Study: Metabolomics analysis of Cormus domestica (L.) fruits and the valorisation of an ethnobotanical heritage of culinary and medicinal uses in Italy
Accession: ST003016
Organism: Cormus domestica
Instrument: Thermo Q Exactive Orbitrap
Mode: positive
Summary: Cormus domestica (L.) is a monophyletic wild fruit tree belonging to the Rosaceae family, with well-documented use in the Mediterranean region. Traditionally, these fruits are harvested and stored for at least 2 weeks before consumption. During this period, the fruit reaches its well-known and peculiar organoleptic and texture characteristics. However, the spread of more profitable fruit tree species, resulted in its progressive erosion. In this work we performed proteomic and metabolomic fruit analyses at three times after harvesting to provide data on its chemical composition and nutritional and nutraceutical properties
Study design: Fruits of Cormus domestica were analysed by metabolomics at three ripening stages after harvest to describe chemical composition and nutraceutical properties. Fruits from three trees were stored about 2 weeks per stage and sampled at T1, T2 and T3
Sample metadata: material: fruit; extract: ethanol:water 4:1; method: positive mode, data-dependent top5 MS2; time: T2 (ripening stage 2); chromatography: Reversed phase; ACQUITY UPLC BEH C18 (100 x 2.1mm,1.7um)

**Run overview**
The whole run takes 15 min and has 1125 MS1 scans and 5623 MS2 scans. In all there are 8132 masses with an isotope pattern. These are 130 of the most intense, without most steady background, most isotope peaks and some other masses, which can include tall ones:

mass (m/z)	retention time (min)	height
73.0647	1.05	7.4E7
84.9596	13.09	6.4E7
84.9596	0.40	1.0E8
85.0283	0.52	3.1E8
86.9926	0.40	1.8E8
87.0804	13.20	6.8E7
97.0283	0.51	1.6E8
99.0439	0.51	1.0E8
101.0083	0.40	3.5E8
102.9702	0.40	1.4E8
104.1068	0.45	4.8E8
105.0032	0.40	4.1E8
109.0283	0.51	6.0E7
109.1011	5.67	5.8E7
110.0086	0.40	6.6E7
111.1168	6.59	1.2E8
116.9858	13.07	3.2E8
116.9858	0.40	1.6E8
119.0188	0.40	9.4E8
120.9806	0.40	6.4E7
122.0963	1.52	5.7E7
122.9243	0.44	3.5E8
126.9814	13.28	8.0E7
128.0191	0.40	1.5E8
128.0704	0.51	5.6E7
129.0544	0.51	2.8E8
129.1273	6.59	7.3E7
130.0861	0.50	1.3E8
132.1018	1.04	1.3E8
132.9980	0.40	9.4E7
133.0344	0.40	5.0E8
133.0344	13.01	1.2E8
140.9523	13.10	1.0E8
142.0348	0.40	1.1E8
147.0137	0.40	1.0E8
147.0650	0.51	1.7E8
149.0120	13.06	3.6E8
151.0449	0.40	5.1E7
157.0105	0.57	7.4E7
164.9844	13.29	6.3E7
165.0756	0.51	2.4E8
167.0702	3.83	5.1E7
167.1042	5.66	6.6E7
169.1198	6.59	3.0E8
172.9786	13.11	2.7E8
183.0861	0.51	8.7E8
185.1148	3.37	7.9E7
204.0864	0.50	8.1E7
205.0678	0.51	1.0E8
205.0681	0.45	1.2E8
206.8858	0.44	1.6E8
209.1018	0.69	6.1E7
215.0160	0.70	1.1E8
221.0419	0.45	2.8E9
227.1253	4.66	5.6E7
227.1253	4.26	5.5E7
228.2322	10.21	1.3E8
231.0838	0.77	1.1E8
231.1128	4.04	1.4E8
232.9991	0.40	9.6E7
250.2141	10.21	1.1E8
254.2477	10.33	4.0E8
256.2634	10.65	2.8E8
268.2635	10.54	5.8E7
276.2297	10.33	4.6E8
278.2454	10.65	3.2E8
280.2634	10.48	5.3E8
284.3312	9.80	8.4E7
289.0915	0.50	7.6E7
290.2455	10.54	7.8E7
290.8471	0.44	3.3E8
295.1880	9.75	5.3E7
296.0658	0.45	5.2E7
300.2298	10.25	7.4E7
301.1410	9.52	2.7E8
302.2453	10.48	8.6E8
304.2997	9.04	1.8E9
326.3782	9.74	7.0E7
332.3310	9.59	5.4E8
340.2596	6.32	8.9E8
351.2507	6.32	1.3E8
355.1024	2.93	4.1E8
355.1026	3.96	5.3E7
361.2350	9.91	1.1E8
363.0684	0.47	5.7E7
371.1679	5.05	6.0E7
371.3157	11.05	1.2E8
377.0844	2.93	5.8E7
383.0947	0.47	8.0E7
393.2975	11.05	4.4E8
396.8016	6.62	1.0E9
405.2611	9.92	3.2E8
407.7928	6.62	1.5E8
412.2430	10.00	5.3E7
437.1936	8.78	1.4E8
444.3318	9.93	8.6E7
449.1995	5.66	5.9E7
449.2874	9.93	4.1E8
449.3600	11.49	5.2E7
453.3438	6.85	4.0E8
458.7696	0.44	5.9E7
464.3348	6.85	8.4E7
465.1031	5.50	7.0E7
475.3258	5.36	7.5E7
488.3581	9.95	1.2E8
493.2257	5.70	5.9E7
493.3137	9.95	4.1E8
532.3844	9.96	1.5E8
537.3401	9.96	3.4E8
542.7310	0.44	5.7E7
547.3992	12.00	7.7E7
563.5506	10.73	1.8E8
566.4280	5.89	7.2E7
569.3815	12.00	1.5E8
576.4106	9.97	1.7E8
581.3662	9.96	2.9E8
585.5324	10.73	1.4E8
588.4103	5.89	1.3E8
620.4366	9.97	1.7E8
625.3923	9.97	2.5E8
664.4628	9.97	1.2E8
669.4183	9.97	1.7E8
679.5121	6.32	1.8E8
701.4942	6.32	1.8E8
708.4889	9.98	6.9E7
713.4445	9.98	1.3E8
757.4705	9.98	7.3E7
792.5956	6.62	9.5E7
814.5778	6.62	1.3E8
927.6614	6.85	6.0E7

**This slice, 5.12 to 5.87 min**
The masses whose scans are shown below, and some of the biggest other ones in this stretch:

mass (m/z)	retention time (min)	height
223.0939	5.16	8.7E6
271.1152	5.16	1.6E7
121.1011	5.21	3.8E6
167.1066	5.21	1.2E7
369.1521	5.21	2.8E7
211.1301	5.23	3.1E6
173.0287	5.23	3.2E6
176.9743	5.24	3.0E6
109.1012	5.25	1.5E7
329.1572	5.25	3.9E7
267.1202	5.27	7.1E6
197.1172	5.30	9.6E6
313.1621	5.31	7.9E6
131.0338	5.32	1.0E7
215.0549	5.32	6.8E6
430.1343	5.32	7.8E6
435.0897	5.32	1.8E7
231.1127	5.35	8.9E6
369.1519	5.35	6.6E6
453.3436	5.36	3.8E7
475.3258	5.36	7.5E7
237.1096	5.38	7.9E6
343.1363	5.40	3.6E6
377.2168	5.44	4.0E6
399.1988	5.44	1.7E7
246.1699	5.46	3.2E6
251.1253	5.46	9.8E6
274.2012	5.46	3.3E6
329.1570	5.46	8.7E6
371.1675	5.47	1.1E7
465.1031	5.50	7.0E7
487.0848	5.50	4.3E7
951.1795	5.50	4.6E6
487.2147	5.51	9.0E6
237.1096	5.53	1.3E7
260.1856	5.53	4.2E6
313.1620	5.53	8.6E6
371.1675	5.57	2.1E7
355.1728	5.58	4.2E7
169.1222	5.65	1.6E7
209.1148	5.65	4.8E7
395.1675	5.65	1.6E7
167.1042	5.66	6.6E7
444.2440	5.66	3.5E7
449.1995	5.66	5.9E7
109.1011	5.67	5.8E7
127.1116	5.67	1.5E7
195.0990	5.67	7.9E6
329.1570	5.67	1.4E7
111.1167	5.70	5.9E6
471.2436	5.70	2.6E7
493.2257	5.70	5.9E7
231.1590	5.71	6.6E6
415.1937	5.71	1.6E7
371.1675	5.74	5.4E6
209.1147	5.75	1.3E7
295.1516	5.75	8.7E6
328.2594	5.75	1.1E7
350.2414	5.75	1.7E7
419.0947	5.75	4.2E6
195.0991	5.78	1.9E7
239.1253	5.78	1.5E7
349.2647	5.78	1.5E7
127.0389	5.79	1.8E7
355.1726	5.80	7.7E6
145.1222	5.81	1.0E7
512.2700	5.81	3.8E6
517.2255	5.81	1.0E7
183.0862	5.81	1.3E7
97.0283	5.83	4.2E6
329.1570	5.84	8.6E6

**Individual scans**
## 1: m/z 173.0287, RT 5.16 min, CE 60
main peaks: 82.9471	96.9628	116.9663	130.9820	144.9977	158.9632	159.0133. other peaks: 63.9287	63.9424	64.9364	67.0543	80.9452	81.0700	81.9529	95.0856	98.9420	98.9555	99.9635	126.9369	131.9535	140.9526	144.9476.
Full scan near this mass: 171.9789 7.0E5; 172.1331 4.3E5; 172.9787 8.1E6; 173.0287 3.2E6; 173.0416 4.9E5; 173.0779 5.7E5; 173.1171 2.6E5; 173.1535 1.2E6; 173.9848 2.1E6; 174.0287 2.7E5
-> Reads as inorganic or metal-containing ion. Confidence 0.80. The spectrum may be mixed.

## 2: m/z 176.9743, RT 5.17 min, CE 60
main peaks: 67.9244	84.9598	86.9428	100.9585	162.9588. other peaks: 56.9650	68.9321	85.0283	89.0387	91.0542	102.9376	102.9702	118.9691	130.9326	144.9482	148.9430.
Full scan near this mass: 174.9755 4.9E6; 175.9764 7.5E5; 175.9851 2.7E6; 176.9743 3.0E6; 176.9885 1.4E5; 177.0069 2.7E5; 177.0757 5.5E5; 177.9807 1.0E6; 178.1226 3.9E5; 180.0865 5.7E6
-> Reads as inorganic or metal-containing ion. Confidence 0.80.

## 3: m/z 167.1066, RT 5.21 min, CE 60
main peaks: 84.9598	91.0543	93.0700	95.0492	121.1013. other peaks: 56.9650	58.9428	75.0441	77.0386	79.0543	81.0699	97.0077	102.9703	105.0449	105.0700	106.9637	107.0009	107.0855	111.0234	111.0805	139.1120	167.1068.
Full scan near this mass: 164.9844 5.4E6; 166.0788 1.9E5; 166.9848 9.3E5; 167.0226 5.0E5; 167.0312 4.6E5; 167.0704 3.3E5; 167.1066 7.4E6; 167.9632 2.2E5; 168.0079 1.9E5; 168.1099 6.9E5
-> C10H15O2+; most likely C10H14O2 as [M+H]+. No structure assigned. Confidence 0.86.
Fragment ions: 75.0441 = C3H7O2+; 77.0386 = C6H5+; 79.0543 = C6H7+; 81.0699 = C6H9+; 91.0543 = C7H7+; 93.0700 = C7H9+; 95.0492 = C6H7O+; 105.0700 = C8H9+; 107.0855 = C8H11+; 111.0805 = C7H11O+; 121.1013 = C9H13+; 139.1120 = C9H15O+; 167.1068 = C10H15O2+ precursor

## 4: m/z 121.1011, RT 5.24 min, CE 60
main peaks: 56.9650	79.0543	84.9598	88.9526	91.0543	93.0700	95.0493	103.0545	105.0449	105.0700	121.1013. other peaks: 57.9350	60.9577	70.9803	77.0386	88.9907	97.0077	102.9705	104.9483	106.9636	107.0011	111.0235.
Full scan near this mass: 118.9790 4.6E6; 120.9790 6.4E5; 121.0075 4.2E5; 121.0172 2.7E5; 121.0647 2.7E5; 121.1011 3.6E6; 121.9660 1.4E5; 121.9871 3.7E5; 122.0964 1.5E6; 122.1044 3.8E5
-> Appears at about the same time as scan 3, which has this ion among its fragments, so it may be a piece broken off in the ion source. Without that clue: Composition C9H13+; not identified further. Some main peaks are unassigned, so the spectrum may be mixed.

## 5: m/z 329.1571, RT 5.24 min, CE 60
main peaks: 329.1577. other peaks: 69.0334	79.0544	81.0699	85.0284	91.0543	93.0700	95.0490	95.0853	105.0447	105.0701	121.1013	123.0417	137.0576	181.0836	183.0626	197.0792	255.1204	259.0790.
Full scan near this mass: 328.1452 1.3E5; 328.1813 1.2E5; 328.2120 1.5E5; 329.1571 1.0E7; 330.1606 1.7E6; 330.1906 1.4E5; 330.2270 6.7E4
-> C14H26NaO7+; most likely C14H26O7 as [M+Na]+. No structure assigned. A better scan would help confirm this. Confidence 0.77.
Fragment ions: 69.0334 = C4H5O+; 79.0544 = C6H7+; 81.0699 = C6H9+; 85.0284 = C4H5O2+; 91.0543 = C7H7+; 93.0700 = C7H9+; 95.0490 = C6H7O+; 95.0853 = C7H11+; 105.0701 = C8H9+; 121.1013 = C9H13+; 123.0417 = C5H8NaO2+; 137.0576 = C6H10NaO2+; 181.0836 = C8H14NaO3+; 183.0626 = C7H12NaO4+; 197.0792 = C8H14NaO4+; 255.1204 = C11H20NaO5+; 259.0790 = C9H16NaO7+; 329.1577 = C14H26NaO7+ precursor

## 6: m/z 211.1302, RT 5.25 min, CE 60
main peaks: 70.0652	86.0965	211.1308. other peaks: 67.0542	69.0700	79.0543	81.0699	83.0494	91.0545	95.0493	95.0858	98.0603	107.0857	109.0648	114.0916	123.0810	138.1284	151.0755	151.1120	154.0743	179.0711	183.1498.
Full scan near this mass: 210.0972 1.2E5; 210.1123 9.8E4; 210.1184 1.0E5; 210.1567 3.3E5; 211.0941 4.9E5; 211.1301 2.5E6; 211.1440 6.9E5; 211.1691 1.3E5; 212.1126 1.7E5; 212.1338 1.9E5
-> Small ions: 151.0755 C9H11O2+, 86.0965 C5H12N+, 69.0700 C5H9+. Often a marker: 86.0965 (leucine or isoleucine immonium); isomers are possible.

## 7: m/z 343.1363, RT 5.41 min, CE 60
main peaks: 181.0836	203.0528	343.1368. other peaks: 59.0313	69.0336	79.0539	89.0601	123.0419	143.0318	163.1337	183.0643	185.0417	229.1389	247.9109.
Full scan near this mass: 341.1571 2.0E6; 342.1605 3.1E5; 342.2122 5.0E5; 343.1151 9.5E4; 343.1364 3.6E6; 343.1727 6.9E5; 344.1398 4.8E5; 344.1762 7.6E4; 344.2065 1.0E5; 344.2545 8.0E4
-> C14H24NaO8+; most likely C14H24O8 as [M+Na]+. No structure assigned. Confidence 0.98.
Fragment ions: 69.0336 = C4H5O+; 79.0539 = C6H7+; 89.0601 = C4H9O2+; 123.0419 = C5H8NaO2+; 143.0318 = C4H8NaO4+; 163.1337 = C8H19O3+; 181.0836 = C8H14NaO3+; 185.0417 = C6H10NaO5+; 203.0528 = C6H12NaO6+; 343.1368 = C14H24NaO8+ precursor

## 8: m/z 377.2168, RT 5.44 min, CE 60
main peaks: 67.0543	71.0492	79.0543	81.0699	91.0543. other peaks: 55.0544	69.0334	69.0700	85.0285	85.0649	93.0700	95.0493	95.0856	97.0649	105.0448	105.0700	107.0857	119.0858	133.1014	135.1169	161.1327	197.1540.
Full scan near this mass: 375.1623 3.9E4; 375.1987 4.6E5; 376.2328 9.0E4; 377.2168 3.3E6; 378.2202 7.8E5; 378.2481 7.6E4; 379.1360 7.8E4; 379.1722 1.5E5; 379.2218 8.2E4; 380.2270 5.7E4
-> C18H33O8+; most likely C18H32O8 as [M+H]+. No structure assigned. Confidence 0.95.
Fragment ions: 55.0544 = C4H7+; 67.0543 = C5H7+; 69.0334 = C4H5O+; 69.0700 = C5H9+; 71.0492 = C4H7O+; 79.0543 = C6H7+; 81.0699 = C6H9+; 85.0285 = C4H5O2+; 85.0649 = C5H9O+; 91.0543 = C7H7+; 93.0700 = C7H9+; 95.0493 = C6H7O+; 95.0856 = C7H11+; 97.0649 = C6H9O+; 105.0700 = C8H9+; 107.0857 = C8H11+; 119.0858 = C9H11+; 133.1014 = C10H13+; 135.1169 = C10H15+; 161.1327 = C12H17+; 197.1540 = C12H21O2+

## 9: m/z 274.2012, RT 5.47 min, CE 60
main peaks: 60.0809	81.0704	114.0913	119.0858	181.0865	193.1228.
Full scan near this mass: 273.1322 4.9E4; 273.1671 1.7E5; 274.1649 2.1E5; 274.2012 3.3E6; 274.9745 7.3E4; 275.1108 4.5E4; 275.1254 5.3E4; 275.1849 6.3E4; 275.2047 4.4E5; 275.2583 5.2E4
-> Ion formula probably C14H28NO4+. Confidence 0.85.
Fragment ions: 60.0809 = C3H10N+; 81.0704 = C6H9+; 114.0913 = C6H12NO+; 119.0858 = C9H11+; 193.1228 = C12H17O2+

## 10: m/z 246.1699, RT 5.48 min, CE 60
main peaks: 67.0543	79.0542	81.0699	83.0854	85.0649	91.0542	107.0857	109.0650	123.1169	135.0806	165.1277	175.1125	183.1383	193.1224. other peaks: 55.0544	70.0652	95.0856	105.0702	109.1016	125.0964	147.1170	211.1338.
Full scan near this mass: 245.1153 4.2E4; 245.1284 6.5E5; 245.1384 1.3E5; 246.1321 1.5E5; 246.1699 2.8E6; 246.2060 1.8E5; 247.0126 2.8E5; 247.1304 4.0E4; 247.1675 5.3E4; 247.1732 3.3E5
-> Composition C12H24NO4+; not identified further. Confidence 1.00.
Fragment ions: 55.0544 = C4H7+; 67.0543 = C5H7+; 79.0542 = C6H7+; 81.0699 = C6H9+; 83.0854 = C6H11+; 85.0649 = C5H9O+; 91.0542 = C7H7+; 95.0856 = C7H11+; 105.0702 = C8H9+; 107.0857 = C8H11+; 109.0650 = C7H9O+; 109.1016 = C8H13+; 123.1169 = C9H15+; 125.0964 = C8H13O+; 135.0806 = C9H11O+; 147.1170 = C11H15+; 165.1277 = C11H17O+; 175.1125 = C12H15O+; 183.1383 = C11H19O2+; 193.1224 = C12H17O2+; 211.1338 = C12H19O3+

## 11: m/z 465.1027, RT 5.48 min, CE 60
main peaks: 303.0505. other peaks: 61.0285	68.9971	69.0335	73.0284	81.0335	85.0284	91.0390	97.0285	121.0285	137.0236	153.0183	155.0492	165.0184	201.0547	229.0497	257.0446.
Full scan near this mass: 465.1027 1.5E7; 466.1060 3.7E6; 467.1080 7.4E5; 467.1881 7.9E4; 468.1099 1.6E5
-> [M+H]+, C21H20O12, O=c1c(OC2OC(CO)C(O)C(O)C2O)c(-c2ccc(O)c(O)c2)oc2cc(O)cc(O)c12, Hyperoside [level 2] Stereochemistry is not determined.
Fragment ions: 61.0285 = C2H5O2+; 68.9971 = C3HO2+; 69.0335 = C4H5O+; 73.0284 = C3H5O2+; 81.0335 = C5H5O+; 85.0284 = C4H5O2+; 91.0390 = C3H7O3+; 97.0285 = C5H5O2+; 121.0285 = C7H5O2+; 137.0236 = C7H5O3+; 153.0183 = C7H5O4+; 155.0492 = C11H7O+; 165.0184 = C8H5O4+; 201.0547 = C12H9O3+; 229.0497 = C13H9O4+; 257.0446 = C14H9O5+; 303.0505 = C15H11O7+

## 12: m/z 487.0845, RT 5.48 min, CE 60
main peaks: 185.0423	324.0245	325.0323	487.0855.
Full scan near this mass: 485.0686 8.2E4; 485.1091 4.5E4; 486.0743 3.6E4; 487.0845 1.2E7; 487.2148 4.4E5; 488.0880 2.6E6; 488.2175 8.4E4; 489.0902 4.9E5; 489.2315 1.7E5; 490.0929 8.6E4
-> Comes out with scan 11, and together they fit one molecule, C21H20O12, as [M+H]+ there and [M+Na]+ here. The ion is then C21H20NaO12+.
Fragment ions: 185.0423 = C6H10NaO5+; 324.0245 = C15H9NaO7+•; 325.0323 = C15H10NaO7+; 487.0855 = C21H20NaO12+ precursor

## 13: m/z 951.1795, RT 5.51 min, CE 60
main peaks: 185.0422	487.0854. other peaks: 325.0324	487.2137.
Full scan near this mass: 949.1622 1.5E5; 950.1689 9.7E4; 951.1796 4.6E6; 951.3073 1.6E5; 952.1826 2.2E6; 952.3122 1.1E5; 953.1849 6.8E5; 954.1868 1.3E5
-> Elutes with scan 11, and together they fit one molecule, C21H20O12, as [M+H]+ there and [2M+Na]+ here. So this ion is probably C42H40NaO24+.
Fragment ions: 185.0422 = C6H10NaO5+; 325.0324 = C15H10NaO7+; 487.0854 = C21H20NaO12+

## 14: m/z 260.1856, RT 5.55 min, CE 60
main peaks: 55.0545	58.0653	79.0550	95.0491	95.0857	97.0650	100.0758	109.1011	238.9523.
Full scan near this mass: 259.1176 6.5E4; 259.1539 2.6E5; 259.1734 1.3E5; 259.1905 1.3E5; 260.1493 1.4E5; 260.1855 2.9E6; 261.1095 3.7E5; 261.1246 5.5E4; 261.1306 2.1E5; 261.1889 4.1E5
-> Composition C13H26NO4+; not identified further. Confidence 0.98.
Fragment ions: 55.0545 = C4H7+; 79.0550 = C6H7+; 95.0491 = C6H7O+; 95.0857 = C7H11+; 97.0650 = C6H9O+; 109.1011 = C8H13+

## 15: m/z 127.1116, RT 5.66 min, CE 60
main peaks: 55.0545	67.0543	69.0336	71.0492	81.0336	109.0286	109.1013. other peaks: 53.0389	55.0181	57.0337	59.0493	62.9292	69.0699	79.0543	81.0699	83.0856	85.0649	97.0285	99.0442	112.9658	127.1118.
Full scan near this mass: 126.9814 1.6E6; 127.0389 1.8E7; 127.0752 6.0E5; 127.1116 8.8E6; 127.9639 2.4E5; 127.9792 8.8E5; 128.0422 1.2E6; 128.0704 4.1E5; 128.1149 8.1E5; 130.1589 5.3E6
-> Composition C8H15O+; not identified further. Confidence 1.00.
Fragment ions: 53.0389 = C4H5+; 55.0181 = C3H3O+; 55.0545 = C4H7+; 57.0337 = C3H5O+; 59.0493 = C3H7O+; 67.0543 = C5H7+; 69.0336 = C4H5O+; 69.0699 = C5H9+; 71.0492 = C4H7O+; 79.0543 = C6H7+; 81.0699 = C6H9+; 83.0856 = C6H11+; 85.0649 = C5H9O+; 109.1013 = C8H13+; 127.1118 = C8H15O+ precursor

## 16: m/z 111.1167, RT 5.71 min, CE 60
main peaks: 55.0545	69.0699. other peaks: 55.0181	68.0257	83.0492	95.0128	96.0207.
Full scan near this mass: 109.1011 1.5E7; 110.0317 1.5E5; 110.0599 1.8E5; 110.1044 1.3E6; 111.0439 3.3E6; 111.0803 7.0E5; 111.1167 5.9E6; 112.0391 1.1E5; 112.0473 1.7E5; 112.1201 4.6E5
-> C8H15+; most likely C8H16O as [M+H-H2O]+. No structure assigned. A better scan would help confirm this. Confidence 0.73.
Fragment ions: 55.0545 = C4H7+; 69.0699 = C5H9+

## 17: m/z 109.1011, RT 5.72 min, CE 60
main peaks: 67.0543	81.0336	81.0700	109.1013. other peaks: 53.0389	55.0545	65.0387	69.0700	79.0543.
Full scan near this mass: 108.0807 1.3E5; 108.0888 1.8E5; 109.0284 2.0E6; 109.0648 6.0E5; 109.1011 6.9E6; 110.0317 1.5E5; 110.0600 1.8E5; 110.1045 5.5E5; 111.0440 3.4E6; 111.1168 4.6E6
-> Composition C8H13+; not identified further. Confidence 1.00.
Fragment ions: 53.0389 = C4H5+; 55.0545 = C4H7+; 65.0387 = C5H5+; 67.0543 = C5H7+; 69.0700 = C5H9+; 79.0543 = C6H7+; 81.0700 = C6H9+; 109.1013 = C8H13+ precursor

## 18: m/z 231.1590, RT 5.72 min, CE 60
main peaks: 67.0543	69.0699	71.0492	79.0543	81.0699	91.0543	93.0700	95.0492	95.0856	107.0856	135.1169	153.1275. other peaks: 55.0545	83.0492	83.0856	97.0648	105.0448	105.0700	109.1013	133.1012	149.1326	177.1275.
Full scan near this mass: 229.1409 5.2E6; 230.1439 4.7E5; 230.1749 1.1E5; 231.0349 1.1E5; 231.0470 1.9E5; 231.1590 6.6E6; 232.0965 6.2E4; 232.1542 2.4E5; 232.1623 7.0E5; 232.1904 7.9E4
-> C12H23O4+; most likely C12H22O4 as [M+H]+. No structure assigned. Confidence 0.91.
Fragment ions: 55.0545 = C4H7+; 67.0543 = C5H7+; 69.0699 = C5H9+; 71.0492 = C4H7O+; 79.0543 = C6H7+; 81.0699 = C6H9+; 83.0492 = C5H7O+; 83.0856 = C6H11+; 91.0543 = C7H7+; 93.0700 = C7H9+; 95.0492 = C6H7O+; 95.0856 = C7H11+; 97.0648 = C6H9O+; 105.0700 = C8H9+; 107.0856 = C8H11+; 109.1013 = C8H13+; 133.1012 = C10H13+; 135.1169 = C10H15+; 149.1326 = C11H17+; 153.1275 = C10H17O+; 177.1275 = C12H17O+

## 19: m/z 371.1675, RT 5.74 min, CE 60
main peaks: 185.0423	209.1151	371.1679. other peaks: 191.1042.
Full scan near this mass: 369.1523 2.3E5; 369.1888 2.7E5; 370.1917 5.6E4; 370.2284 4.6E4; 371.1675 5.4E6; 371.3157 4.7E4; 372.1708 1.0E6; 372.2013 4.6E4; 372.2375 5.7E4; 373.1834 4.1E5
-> C16H28NaO8+; most likely C16H28O8 as [M+Na]+. No structure assigned. Confidence 0.98.
Fragment ions: 185.0423 = C6H10NaO5+; 191.1042 = C10H16NaO2+; 209.1151 = C10H18NaO3+; 371.1679 = C16H28NaO8+ precursor

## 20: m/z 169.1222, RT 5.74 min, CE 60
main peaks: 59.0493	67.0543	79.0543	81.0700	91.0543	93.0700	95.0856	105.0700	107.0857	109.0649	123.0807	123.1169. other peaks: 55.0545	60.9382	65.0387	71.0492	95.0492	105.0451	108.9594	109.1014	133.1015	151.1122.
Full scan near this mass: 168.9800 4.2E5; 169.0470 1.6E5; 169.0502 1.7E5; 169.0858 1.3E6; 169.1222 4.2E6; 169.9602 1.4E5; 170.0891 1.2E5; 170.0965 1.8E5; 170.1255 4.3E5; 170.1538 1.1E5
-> Composition C10H17O2+; not identified further. Confidence 1.00.
Fragment ions: 55.0545 = C4H7+; 59.0493 = C3H7O+; 65.0387 = C5H5+; 67.0543 = C5H7+; 71.0492 = C4H7O+; 79.0543 = C6H7+; 81.0700 = C6H9+; 91.0543 = C7H7+; 93.0700 = C7H9+; 95.0492 = C6H7O+; 95.0856 = C7H11+; 105.0700 = C8H9+; 107.0857 = C8H11+; 109.0649 = C7H9O+; 109.1014 = C8H13+; 123.0807 = C8H11O+; 123.1169 = C9H15+; 133.1015 = C10H13+; 151.1122 = C10H15O+

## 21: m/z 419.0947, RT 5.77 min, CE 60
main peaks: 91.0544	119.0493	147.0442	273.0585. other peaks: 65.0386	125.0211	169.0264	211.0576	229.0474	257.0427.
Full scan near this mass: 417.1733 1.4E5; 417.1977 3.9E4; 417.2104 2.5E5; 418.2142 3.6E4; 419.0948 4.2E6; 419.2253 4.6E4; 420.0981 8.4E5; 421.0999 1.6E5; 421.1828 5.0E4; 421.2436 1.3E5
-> C18H20NaO10+; most likely C18H20O10 as [M+Na]+. No structure assigned. Confidence 0.94.
Fragment ions: 65.0386 = C5H5+; 91.0544 = C7H7+; 119.0493 = C8H7O+; 125.0211 = C4H6NaO3+; 147.0442 = C9H7O2+; 169.0264 = C9H6NaO2+; 211.0576 = C8H12NaO5+; 229.0474 = C11H10NaO4+; 257.0427 = C12H10NaO5+; 273.0585 = C9H14NaO8+

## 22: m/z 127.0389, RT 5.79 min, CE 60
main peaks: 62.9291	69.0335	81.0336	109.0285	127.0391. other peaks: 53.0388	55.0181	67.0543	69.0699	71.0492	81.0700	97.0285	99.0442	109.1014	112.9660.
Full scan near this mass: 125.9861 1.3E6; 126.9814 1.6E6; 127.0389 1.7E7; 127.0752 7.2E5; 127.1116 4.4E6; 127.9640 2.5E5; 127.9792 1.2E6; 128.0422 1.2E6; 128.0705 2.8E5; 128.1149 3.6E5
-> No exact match. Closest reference: Monomethyl glutaric acid, COC(=O)CCCC(=O)O ([M+H-H2O]+ 129.0546), shifted by -2.0157 (-H2). Ion formula C6H7O3+. Treat the relationship as a lead only.
Fragment ions: 53.0388 = C4H5+; 55.0181 = C3H3O+; 69.0335 = C4H5O+; 71.0492 = C4H7O+; 81.0336 = C5H5O+; 97.0285 = C5H5O2+; 99.0442 = C5H7O2+; 109.0285 = C6H5O2+; 127.0391 = C6H7O3+ precursor

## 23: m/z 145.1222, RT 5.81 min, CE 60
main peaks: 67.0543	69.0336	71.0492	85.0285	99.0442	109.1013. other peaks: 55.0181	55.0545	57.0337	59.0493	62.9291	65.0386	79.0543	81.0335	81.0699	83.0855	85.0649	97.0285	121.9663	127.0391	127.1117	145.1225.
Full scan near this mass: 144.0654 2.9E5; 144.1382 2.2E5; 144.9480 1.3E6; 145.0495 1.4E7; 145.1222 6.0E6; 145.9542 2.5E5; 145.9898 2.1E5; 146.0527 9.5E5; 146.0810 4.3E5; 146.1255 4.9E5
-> C8H17O2+; most likely C8H16O2 as [M+H]+. No structure assigned. Confidence 0.90.
Fragment ions: 55.0181 = C3H3O+; 55.0545 = C4H7+; 57.0337 = C3H5O+; 59.0493 = C3H7O+; 65.0386 = C5H5+; 67.0543 = C5H7+; 69.0336 = C4H5O+; 71.0492 = C4H7O+; 79.0543 = C6H7+; 81.0699 = C6H9+; 83.0855 = C6H11+; 85.0649 = C5H9O+; 109.1013 = C8H13+; 127.1117 = C8H15O+; 145.1225 = C8H17O2+ precursor

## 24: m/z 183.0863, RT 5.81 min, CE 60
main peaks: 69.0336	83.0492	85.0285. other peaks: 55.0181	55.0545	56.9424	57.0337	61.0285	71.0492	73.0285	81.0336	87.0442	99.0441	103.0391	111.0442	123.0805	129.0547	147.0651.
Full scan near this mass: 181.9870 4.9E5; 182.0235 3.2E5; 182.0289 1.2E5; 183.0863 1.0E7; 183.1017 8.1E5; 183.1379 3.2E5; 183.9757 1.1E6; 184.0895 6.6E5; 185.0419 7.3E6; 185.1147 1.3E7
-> Level 3: C6H14O6 | [M+H]+ | Mannitol or isomer | OCC(O)C(O)C(O)C(O)CO.
Fragment ions: 55.0181 = C3H3O+; 55.0545 = C4H7+; 57.0337 = C3H5O+; 61.0285 = C2H5O2+; 69.0336 = C4H5O+; 71.0492 = C4H7O+; 73.0285 = C3H5O2+; 81.0336 = C5H5O+; 83.0492 = C5H7O+; 85.0285 = C4H5O2+; 87.0442 = C4H7O2+; 99.0441 = C5H7O2+; 103.0391 = C4H7O3+; 111.0442 = C6H7O2+; 129.0547 = C6H9O3+; 147.0651 = C6H11O4+

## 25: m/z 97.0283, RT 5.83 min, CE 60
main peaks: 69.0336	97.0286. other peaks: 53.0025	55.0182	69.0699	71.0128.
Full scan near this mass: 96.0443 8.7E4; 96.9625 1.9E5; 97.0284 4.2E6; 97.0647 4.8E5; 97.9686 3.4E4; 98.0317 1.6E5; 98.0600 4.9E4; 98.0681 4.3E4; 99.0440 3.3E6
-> Composition C5H5O2+; not identified further. Confidence 1.00.
Fragment ions: 53.0025 = C3HO+; 55.0182 = C3H3O+; 69.0336 = C4H5O+; 71.0128 = C3H3O2+; 97.0286 = C5H5O2+ precursor

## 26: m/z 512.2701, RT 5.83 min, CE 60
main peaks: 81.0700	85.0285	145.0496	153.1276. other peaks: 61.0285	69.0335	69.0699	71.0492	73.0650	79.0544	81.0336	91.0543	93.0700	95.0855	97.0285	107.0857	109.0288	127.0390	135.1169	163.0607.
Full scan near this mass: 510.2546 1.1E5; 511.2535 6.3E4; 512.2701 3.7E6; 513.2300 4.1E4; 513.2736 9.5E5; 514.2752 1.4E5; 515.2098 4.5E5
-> C22H42NO12+; most likely C22H38O12 as [M+NH4]+. No structure assigned. Confidence 0.95.
Fragment ions: 61.0285 = C2H5O2+; 69.0335 = C4H5O+; 69.0699 = C5H9+; 71.0492 = C4H7O+; 73.0650 = C4H9O+; 79.0544 = C6H7+; 81.0336 = C5H5O+; 81.0700 = C6H9+; 85.0285 = C4H5O2+; 91.0543 = C7H7+; 93.0700 = C7H9+; 95.0855 = C7H11+; 97.0285 = C5H5O2+; 107.0857 = C8H11+; 109.0288 = C6H5O2+; 127.0390 = C6H7O3+; 135.1169 = C10H15+; 145.0496 = C6H9O4+; 153.1276 = C10H17O+; 163.0607 = C6H11O5+

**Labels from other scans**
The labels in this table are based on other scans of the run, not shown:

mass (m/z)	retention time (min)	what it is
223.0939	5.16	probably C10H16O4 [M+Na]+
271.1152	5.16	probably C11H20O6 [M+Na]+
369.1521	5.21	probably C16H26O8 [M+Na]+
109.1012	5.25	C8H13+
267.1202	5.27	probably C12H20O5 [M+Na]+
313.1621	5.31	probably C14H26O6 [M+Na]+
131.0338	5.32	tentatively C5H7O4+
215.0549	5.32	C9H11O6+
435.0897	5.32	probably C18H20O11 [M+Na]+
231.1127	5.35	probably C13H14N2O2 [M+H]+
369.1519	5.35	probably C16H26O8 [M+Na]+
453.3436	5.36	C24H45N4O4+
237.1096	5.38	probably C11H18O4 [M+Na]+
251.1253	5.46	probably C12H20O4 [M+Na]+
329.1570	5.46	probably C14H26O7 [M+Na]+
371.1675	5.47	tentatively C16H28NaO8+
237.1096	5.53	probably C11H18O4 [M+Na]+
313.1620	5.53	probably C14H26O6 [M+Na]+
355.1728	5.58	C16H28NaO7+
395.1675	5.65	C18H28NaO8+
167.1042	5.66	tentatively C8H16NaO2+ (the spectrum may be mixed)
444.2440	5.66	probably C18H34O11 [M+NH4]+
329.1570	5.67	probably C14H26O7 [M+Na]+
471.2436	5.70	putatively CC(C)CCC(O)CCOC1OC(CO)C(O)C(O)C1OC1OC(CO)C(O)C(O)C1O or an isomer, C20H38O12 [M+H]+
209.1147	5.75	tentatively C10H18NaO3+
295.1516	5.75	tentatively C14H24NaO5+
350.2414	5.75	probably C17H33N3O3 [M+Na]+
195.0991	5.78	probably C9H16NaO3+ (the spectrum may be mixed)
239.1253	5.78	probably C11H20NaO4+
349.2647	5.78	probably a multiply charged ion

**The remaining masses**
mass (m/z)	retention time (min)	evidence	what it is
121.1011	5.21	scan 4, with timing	C9H13+, probably an in-source fragment of the molecule that gives 167.1066 (C10H14O2)
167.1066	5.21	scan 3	probably C10H14O2 [M+H]+
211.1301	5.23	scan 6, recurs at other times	unlabelled (perhaps background, or a peak's tail)
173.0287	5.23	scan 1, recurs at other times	probably an inorganic or metal-containing ion (perhaps background, or a peak's tail)
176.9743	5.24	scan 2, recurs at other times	probably an inorganic or metal-containing ion (perhaps background, or a peak's tail)
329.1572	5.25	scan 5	probably C14H26O7 [M+Na]+
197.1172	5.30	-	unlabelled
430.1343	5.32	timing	probably [M+NH4]+ of the molecule that gives 435.0897 (C18H20O11)
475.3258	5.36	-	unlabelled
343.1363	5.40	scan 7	probably C14H24O8 [M+Na]+
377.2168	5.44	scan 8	probably C18H32O8 [M+H]+
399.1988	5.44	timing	probably [M+Na]+ of the molecule that gives 377.2168 (C18H32O8)
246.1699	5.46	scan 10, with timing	probably [M+NH4]+ of the molecule that gives 251.1253 (C12H20O4)
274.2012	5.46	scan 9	tentatively C14H28NO4+
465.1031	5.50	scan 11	putatively Hyperoside or an isomer, C21H20O12 [M+H]+
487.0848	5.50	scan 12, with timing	probably [M+Na]+ of the molecule that gives 465.1031 (putatively Hyperoside or an isomer)
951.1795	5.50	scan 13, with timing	probably [2M+Na]+ of the molecule that gives 465.1031 (putatively Hyperoside or an isomer)
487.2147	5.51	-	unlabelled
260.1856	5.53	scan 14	C13H26NO4+
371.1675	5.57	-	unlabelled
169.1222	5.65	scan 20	C10H17O2+
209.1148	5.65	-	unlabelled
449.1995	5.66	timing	probably [M+Na]+ of the molecule that gives 444.2440 (C18H34O11)
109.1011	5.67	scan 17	C8H13+
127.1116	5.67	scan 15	C8H15O+
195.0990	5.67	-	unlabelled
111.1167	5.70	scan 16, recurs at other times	probably C8H16O [M+H-H2O]+ (perhaps background, or a peak's tail)
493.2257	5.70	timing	probably [M+Na]+ of the molecule that gives 471.2436 (C20H38O12)
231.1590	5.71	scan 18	probably C12H22O4 [M+H]+
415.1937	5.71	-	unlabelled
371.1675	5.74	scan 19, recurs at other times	probably C16H28O8 [M+Na]+ (perhaps background, or a peak's tail)
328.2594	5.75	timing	probably [M+H]+ of the molecule that gives 350.2414 (C17H33N3O3)
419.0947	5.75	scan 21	probably C18H20O10 [M+Na]+
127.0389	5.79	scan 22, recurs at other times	C6H7O3+ (perhaps background, or a peak's tail)
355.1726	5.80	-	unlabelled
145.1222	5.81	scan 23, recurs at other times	probably C8H16O2 [M+H]+ (perhaps background, or a peak's tail)
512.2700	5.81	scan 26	probably C22H38O12 [M+NH4]+
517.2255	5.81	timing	probably [M+Na]+ of the molecule that gives 512.2700 (C22H38O12)
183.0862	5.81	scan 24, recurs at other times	tentatively Mannitol or an isomer, C6H14O6 [M+H]+ (perhaps background, or a peak's tail)
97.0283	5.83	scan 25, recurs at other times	C5H5O2+ (perhaps background, or a peak's tail)
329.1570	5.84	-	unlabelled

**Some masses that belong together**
- At 5.21 min, 2 masses probably come from one molecule, C10H14O2: 167.1066 [M+H]+ and 121.1011 fragment.
- At 5.32 min, 2 masses probably come from one molecule, C18H20O11: 435.0897 [M+Na]+ and 430.1343 [M+NH4]+.
- At 5.44 min, 2 masses probably come from one molecule, C18H32O8: 377.2168 [M+H]+ and 399.1988 [M+Na]+.
- At 5.46 min, 2 masses probably come from one molecule, C12H20O4: 251.1253 [M+Na]+ and 246.1699 [M+NH4]+.
- At 5.50 min, 3 masses probably come from one molecule, putatively Hyperoside or an isomer (C21H20O12): 465.1031 [M+H]+, 487.0848 [M+Na]+ and 951.1795 [2M+Na]+.
- At 5.66 min, 2 masses probably come from one molecule, C18H34O11: 444.2440 [M+NH4]+ and 449.1995 [M+Na]+.
- At 5.70 min, 2 masses probably come from one molecule, putatively CC(C)CCC(O)CCOC1OC(CO)C(O)C(O)C1OC1OC(CO)C(O)C(O)C1O or an isomer (C20H38O12): 471.2436 [M+H]+ and 493.2257 [M+Na]+.
- At 5.75 min, 2 masses probably come from one molecule, C17H33N3O3: 350.2414 [M+Na]+ and 328.2594 [M+H]+.
- At 5.81 min, 2 masses probably come from one molecule, C22H38O12: 512.2700 [M+NH4]+ and 517.2255 [M+Na]+.